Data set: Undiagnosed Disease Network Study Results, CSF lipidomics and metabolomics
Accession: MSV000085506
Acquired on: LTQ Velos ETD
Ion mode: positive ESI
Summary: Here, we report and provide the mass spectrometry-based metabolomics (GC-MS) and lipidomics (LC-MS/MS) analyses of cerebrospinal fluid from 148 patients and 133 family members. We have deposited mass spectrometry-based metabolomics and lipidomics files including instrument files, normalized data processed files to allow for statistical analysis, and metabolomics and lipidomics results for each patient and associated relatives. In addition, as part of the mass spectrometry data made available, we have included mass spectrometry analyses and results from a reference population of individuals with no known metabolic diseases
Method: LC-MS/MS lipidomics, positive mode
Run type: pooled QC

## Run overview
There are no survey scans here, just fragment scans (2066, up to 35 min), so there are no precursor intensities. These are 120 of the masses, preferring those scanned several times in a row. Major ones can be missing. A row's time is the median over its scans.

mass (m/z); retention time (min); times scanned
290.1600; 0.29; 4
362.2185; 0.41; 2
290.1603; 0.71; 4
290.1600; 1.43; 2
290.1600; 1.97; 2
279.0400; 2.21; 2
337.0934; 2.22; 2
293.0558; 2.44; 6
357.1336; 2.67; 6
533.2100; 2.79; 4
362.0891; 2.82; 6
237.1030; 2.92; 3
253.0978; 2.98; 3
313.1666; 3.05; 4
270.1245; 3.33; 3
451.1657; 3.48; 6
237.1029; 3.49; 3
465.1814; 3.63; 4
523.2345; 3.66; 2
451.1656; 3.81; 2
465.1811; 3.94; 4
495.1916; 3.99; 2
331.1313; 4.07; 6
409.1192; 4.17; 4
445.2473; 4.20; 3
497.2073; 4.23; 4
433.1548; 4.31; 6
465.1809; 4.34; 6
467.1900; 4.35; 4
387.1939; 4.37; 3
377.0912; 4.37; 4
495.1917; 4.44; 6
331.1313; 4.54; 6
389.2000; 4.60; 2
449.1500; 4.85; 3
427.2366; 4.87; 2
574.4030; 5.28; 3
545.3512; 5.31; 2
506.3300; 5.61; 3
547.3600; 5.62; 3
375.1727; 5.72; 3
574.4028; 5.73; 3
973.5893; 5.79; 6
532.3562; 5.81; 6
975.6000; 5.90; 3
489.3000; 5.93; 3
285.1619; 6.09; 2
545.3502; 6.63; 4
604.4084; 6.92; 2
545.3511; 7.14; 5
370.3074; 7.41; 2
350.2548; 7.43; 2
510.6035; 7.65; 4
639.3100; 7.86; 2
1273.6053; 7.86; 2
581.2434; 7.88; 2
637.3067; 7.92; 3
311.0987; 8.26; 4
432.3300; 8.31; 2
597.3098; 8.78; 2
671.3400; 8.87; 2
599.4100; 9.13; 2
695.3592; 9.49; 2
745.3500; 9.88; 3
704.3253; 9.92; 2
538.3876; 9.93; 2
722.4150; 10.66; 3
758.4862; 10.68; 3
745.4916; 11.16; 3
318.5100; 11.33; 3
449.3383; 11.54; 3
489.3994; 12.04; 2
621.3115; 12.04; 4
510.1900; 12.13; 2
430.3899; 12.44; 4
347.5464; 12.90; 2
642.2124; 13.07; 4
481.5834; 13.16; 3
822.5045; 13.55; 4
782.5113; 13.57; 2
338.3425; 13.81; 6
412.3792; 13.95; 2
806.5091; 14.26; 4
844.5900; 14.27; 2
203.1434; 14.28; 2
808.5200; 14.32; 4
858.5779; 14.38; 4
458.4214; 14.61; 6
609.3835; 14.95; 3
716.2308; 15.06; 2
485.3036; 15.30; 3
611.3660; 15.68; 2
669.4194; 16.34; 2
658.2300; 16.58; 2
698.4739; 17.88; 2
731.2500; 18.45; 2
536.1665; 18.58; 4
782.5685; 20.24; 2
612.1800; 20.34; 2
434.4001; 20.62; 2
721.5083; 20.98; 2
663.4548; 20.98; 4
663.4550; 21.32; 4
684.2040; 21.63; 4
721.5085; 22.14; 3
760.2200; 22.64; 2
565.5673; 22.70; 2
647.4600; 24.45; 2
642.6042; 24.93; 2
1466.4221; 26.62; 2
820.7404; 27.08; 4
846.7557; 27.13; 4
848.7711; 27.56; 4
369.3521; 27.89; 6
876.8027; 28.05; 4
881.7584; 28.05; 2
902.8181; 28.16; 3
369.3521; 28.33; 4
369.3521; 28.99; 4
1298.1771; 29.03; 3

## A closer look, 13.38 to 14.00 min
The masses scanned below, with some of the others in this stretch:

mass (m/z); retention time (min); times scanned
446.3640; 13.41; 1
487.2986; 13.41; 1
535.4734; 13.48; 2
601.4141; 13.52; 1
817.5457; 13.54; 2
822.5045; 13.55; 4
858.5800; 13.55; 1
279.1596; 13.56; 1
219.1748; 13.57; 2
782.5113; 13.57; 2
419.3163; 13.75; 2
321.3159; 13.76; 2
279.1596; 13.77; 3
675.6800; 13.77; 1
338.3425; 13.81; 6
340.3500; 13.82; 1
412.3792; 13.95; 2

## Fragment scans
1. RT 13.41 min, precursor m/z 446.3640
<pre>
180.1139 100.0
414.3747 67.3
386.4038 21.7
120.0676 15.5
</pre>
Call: Composition C28H48NO3+; not identified further. This scan alone may not settle the call.

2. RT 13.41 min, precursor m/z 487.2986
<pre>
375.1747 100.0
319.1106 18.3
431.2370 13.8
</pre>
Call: Composition C29H44O4P+; not identified further.

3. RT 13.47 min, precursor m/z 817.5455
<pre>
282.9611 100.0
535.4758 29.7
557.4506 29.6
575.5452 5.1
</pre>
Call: Tentative composition C48H73N4O7+. Another ion of the same compound would help confirm this. Some main peaks are unassigned, so the spectrum may be mixed.

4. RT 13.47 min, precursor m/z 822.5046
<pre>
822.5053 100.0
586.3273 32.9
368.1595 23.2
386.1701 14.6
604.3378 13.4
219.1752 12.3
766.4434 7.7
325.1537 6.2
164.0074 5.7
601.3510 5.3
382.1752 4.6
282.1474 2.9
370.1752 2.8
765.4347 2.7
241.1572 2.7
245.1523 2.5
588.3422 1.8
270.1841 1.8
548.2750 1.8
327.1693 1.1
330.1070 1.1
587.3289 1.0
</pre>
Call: Ion C48H69N3NaO7+, likely [M+Na]+ of C48H69N3O7; structure open. (p = 0.89).
Ranked candidates for C48H69N3O7 [M+Na]+:
7% CC(C)(C)c1cc(Cn2c(=O)n(Cc3cc(C(C)(C)C)c(O)c(C(C)(C)C)c3)c(=O)n(Cc3cc(C(C)(C)C)c(O)c(C(C)(C)CO)c3)c2=O)cc(C(C)(C)C)c1O (in silico)
4% CC(C)(C)c1cc(Cn2c(=O)n(Cc3cc(C(C)(C)C)c(O)c(C(C)(C)C)c3)c(=O)n(C(O)c3cc(C(C)(C)C)c(O)c(C(C)(C)C)c3)c2=O)cc(C(C)(C)C)c1O (in silico)
4% CC(C)(C)c1cc(Cn2c(=O)n(Cc3cc(C(C)(C)C)c(O)c(C(C)(C)C)c3)c(=O)n(Cc3cc(C(C)(C)C)c(O)c(C(C)(C)C)c3O)c2=O)cc(C(C)(C)C)c1O (in silico)
85% something else
Annotated peaks:
164.0074 = C4H3N3NaO3+
219.1752 = C15H23O+
241.1572 = C15H22NaO+
245.1523 = C14H22NaO2+
270.1841 = C16H25NNaO+
282.1474 = C16H21NNaO2+
325.1537 = C17H22N2NaO3+
368.1595 = C18H23N3NaO4+
370.1752 = C18H25N3NaO4+
382.1752 = C19H25N3NaO4+
386.1701 = C18H25N3NaO5+
548.2750 = C29H39N3NaO6+
588.3422 = C33H47N3NaO5+
601.3510 = C36H50NaO6+
766.4434 = C44H61N3NaO7+ (loss of C4H8)
822.5053 = precursor

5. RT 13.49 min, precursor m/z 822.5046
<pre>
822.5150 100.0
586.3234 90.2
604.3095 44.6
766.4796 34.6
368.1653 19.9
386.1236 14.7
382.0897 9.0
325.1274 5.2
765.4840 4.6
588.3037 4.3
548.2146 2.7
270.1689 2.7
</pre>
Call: Tentative composition C48H69N3NaO7+. This scan alone may not settle the call.

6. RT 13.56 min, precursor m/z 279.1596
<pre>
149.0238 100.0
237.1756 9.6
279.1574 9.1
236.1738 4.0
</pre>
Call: Ion C16H23O4+, likely [M+H]+ of C16H22O4; structure open. (p = 0.90). Likely class: Benzene and substituted derivatives.
Annotated peaks:
149.0238 = C8H5O3+
279.1574 = precursor

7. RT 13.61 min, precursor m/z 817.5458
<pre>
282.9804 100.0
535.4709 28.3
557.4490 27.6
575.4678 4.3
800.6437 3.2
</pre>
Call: Tentative composition C48H73N4O7+. Another ion of the same compound would help confirm this. Some main peaks are unassigned, so the spectrum may be mixed.

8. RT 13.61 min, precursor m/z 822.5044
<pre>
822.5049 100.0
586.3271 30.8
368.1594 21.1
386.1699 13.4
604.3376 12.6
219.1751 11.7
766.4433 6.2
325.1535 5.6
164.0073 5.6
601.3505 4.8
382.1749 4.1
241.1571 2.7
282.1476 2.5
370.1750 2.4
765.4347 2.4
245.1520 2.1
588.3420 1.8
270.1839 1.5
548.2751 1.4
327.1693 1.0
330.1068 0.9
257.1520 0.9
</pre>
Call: Ion C48H69N3NaO7+, likely [M+Na]+ of C48H69N3O7; structure open. (p = 0.89).
Ranked candidates for C48H69N3O7 [M+Na]+:
7% CC(C)(C)c1cc(Cn2c(=O)n(Cc3cc(C(C)(C)C)c(O)c(C(C)(C)C)c3)c(=O)n(Cc3cc(C(C)(C)C)c(O)c(C(C)(C)CO)c3)c2=O)cc(C(C)(C)C)c1O (in silico)
4% CC(C)(C)c1cc(Cn2c(=O)n(Cc3cc(C(C)(C)C)c(O)c(C(C)(C)C)c3)c(=O)n(C(O)c3cc(C(C)(C)C)c(O)c(C(C)(C)C)c3)c2=O)cc(C(C)(C)C)c1O (in silico)
4% CC(C)(C)c1cc(Cn2c(=O)n(Cc3cc(C(C)(C)C)c(O)c(C(C)(C)C)c3)c(=O)n(Cc3cc(C(C)(C)C)c(O)c(C(C)(C)C)c3O)c2=O)cc(C(C)(C)C)c1O (in silico)
85% something else
Annotated peaks:
164.0073 = C4H3N3NaO3+
219.1751 = C15H23O+
241.1571 = C15H22NaO+
245.1520 = C14H22NaO2+
270.1839 = C16H25NNaO+
282.1476 = C16H21NNaO2+
325.1535 = C17H22N2NaO3+
368.1594 = C18H23N3NaO4+
370.1750 = C18H25N3NaO4+
382.1749 = C19H25N3NaO4+
386.1699 = C18H25N3NaO5+
548.2751 = C29H39N3NaO6+
586.3271 = C33H45N3NaO5+
588.3420 = C33H47N3NaO5+
601.3505 = C36H50NaO6+
604.3376 = C33H47N3NaO6+
766.4433 = C44H61N3NaO7+ (loss of C4H8)
822.5049 = precursor

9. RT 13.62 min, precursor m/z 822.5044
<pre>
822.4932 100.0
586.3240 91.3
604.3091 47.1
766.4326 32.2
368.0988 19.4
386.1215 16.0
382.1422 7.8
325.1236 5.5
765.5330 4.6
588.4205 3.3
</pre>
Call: Tentative composition C48H69N3NaO7+. This scan alone may not settle the call.

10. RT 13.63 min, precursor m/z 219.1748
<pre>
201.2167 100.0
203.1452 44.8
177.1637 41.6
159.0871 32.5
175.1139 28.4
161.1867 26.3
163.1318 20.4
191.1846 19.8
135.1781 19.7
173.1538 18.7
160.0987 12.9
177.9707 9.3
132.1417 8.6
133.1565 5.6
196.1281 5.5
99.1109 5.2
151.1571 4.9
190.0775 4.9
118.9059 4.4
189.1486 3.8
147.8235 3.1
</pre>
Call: Mass differences fit C2H2O to 177.1637. No formula scored well. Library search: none.

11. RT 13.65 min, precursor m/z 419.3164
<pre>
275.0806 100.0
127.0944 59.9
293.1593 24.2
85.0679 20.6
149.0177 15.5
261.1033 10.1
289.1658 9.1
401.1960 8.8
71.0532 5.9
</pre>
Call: Tentative composition C26H43O4+. This scan alone may not settle the call. Some main peaks are unassigned, so the spectrum may be mixed.

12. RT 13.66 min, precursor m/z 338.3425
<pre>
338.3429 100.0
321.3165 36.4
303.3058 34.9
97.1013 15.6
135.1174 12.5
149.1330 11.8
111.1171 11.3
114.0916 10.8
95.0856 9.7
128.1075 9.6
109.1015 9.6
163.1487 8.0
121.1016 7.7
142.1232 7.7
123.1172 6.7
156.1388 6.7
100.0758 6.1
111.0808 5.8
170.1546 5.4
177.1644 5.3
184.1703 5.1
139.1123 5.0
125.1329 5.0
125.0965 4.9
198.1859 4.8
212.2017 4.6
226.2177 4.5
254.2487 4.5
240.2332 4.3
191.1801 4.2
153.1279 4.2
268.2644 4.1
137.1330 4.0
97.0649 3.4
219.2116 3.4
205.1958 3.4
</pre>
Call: Lipid FA 22:1 amide (C22H43NO, [M+H]+), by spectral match. Belongs to fatty acid amide.
Annotated peaks:
97.1013 = C7H13+
109.1015 = C8H13+
111.1171 = C8H15+
114.0916 = C6H12NO+
121.1016 = C9H13+
123.1172 = C9H15+
125.1329 = C9H17+
128.1075 = C7H14NO+
135.1174 = C10H15+
137.1330 = C10H17+
139.1123 = C9H15O+
142.1232 = C8H16NO+
149.1330 = C11H17+
153.1279 = C10H17O+
156.1388 = C9H18NO+
163.1487 = C12H19+
170.1546 = C10H20NO+
177.1644 = C13H21+
184.1703 = C11H22NO+
198.1859 = C12H24NO+
212.2017 = C13H26NO+
226.2177 = C14H28NO+
240.2332 = C15H30NO+ (loss of C7H14)
254.2487 = C16H32NO+ (loss of C6H12)
268.2644 = C17H34NO+ (loss of C5H10)
303.3058 = C22H39+ (loss of H2O + NH3)
321.3165 = C22H41O+ (loss of NH3)
338.3429 = precursor

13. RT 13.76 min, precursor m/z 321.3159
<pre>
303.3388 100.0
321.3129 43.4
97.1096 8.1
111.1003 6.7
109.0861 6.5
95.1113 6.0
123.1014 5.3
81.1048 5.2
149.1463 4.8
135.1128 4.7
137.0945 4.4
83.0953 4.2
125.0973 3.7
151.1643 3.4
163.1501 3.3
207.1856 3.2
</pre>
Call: Comes out with scan 12, and together they fit one molecule, C22H43NO, as [M+H]+ there and [M+H-NH3]+ here. The ion is then C22H41O+.

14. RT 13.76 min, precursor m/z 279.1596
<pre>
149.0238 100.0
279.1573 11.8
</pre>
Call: Tentatively Dibutyl phthalate, CCCCOC(=O)c1ccccc1C(=O)OCCCC or a related isomer (C16H22O4, [M+H]+). (p = 0.51). Likely class: Benzene and substituted derivatives.
Annotated peaks:
149.0238 = C8H5O3+
279.1573 = precursor

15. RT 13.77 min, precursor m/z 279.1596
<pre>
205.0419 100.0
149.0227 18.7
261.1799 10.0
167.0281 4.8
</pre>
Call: Tentative composition C16H23O4+. Some main peaks are unassigned, so the spectrum may be mixed.

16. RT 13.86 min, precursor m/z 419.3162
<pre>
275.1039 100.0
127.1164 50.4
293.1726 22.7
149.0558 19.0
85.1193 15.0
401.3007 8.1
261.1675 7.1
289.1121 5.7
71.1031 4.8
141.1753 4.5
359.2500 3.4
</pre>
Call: Composition C26H43O4+; not identified further. This scan alone may not settle the call. Some main peaks are unassigned, so the spectrum may be mixed.

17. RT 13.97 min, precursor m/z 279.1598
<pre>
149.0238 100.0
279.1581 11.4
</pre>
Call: Ion C16H23O4+, likely [M+H]+ of C16H22O4; structure open. (p = 0.76). Likely class: Benzene and substituted derivatives.
Ranked candidates for C16H22O4 [M+H]+:
30% Dibutyl phthalate, CCCCOC(=O)c1ccccc1C(=O)OCCCC
8% Diisobutyl phthalate, CC(C)COC(=O)c1ccccc1C(=O)OCC(C)C
7% Octyl hydrogen phthalate, CCCCCCCCOC(=O)c1ccccc1C(=O)O
55% something else
Annotated peaks:
149.0238 = C8H5O3+
279.1581 = precursor

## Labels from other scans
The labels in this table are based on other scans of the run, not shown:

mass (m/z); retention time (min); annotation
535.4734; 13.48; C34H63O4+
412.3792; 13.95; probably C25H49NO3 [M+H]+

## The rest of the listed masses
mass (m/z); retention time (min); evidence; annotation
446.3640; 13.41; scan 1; probably C28H48NO3+
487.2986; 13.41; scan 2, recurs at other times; probably C29H44O4P+ (perhaps background, or a peak's tail)
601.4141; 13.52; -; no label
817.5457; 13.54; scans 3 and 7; tentatively C48H73N4O7+ (the spectrum may be mixed)
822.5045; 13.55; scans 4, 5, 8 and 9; probably C48H69N3O7 [M+Na]+
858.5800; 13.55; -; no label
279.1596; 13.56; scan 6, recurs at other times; probably C16H22O4 [M+H]+ (perhaps background, or a peak's tail)
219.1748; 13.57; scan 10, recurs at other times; no label (perhaps background, or a peak's tail)
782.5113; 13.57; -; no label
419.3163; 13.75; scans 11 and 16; tentatively C26H43O4+ (the spectrum may be mixed)
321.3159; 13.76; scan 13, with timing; probably [M+H-NH3]+ of the molecule that gives 338.3425 (putatively FA 22:1 amide), usually a lab contaminant
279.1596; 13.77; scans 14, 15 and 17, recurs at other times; tentatively Dibutyl phthalate or an isomer, C16H22O4 [M+H]+, usually a lab contaminant (perhaps background, or a peak's tail)
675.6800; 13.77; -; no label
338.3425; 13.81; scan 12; putatively FA 22:1 amide, C22H43NO [M+H]+, usually a lab contaminant
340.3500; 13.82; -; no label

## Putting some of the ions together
- At 13.81 min, 2 masses probably come from one molecule, putatively FA 22:1 amide (C22H43NO), usually a lab contaminant: 338.3425 [M+H]+ and 321.3159 [M+H-NH3]+.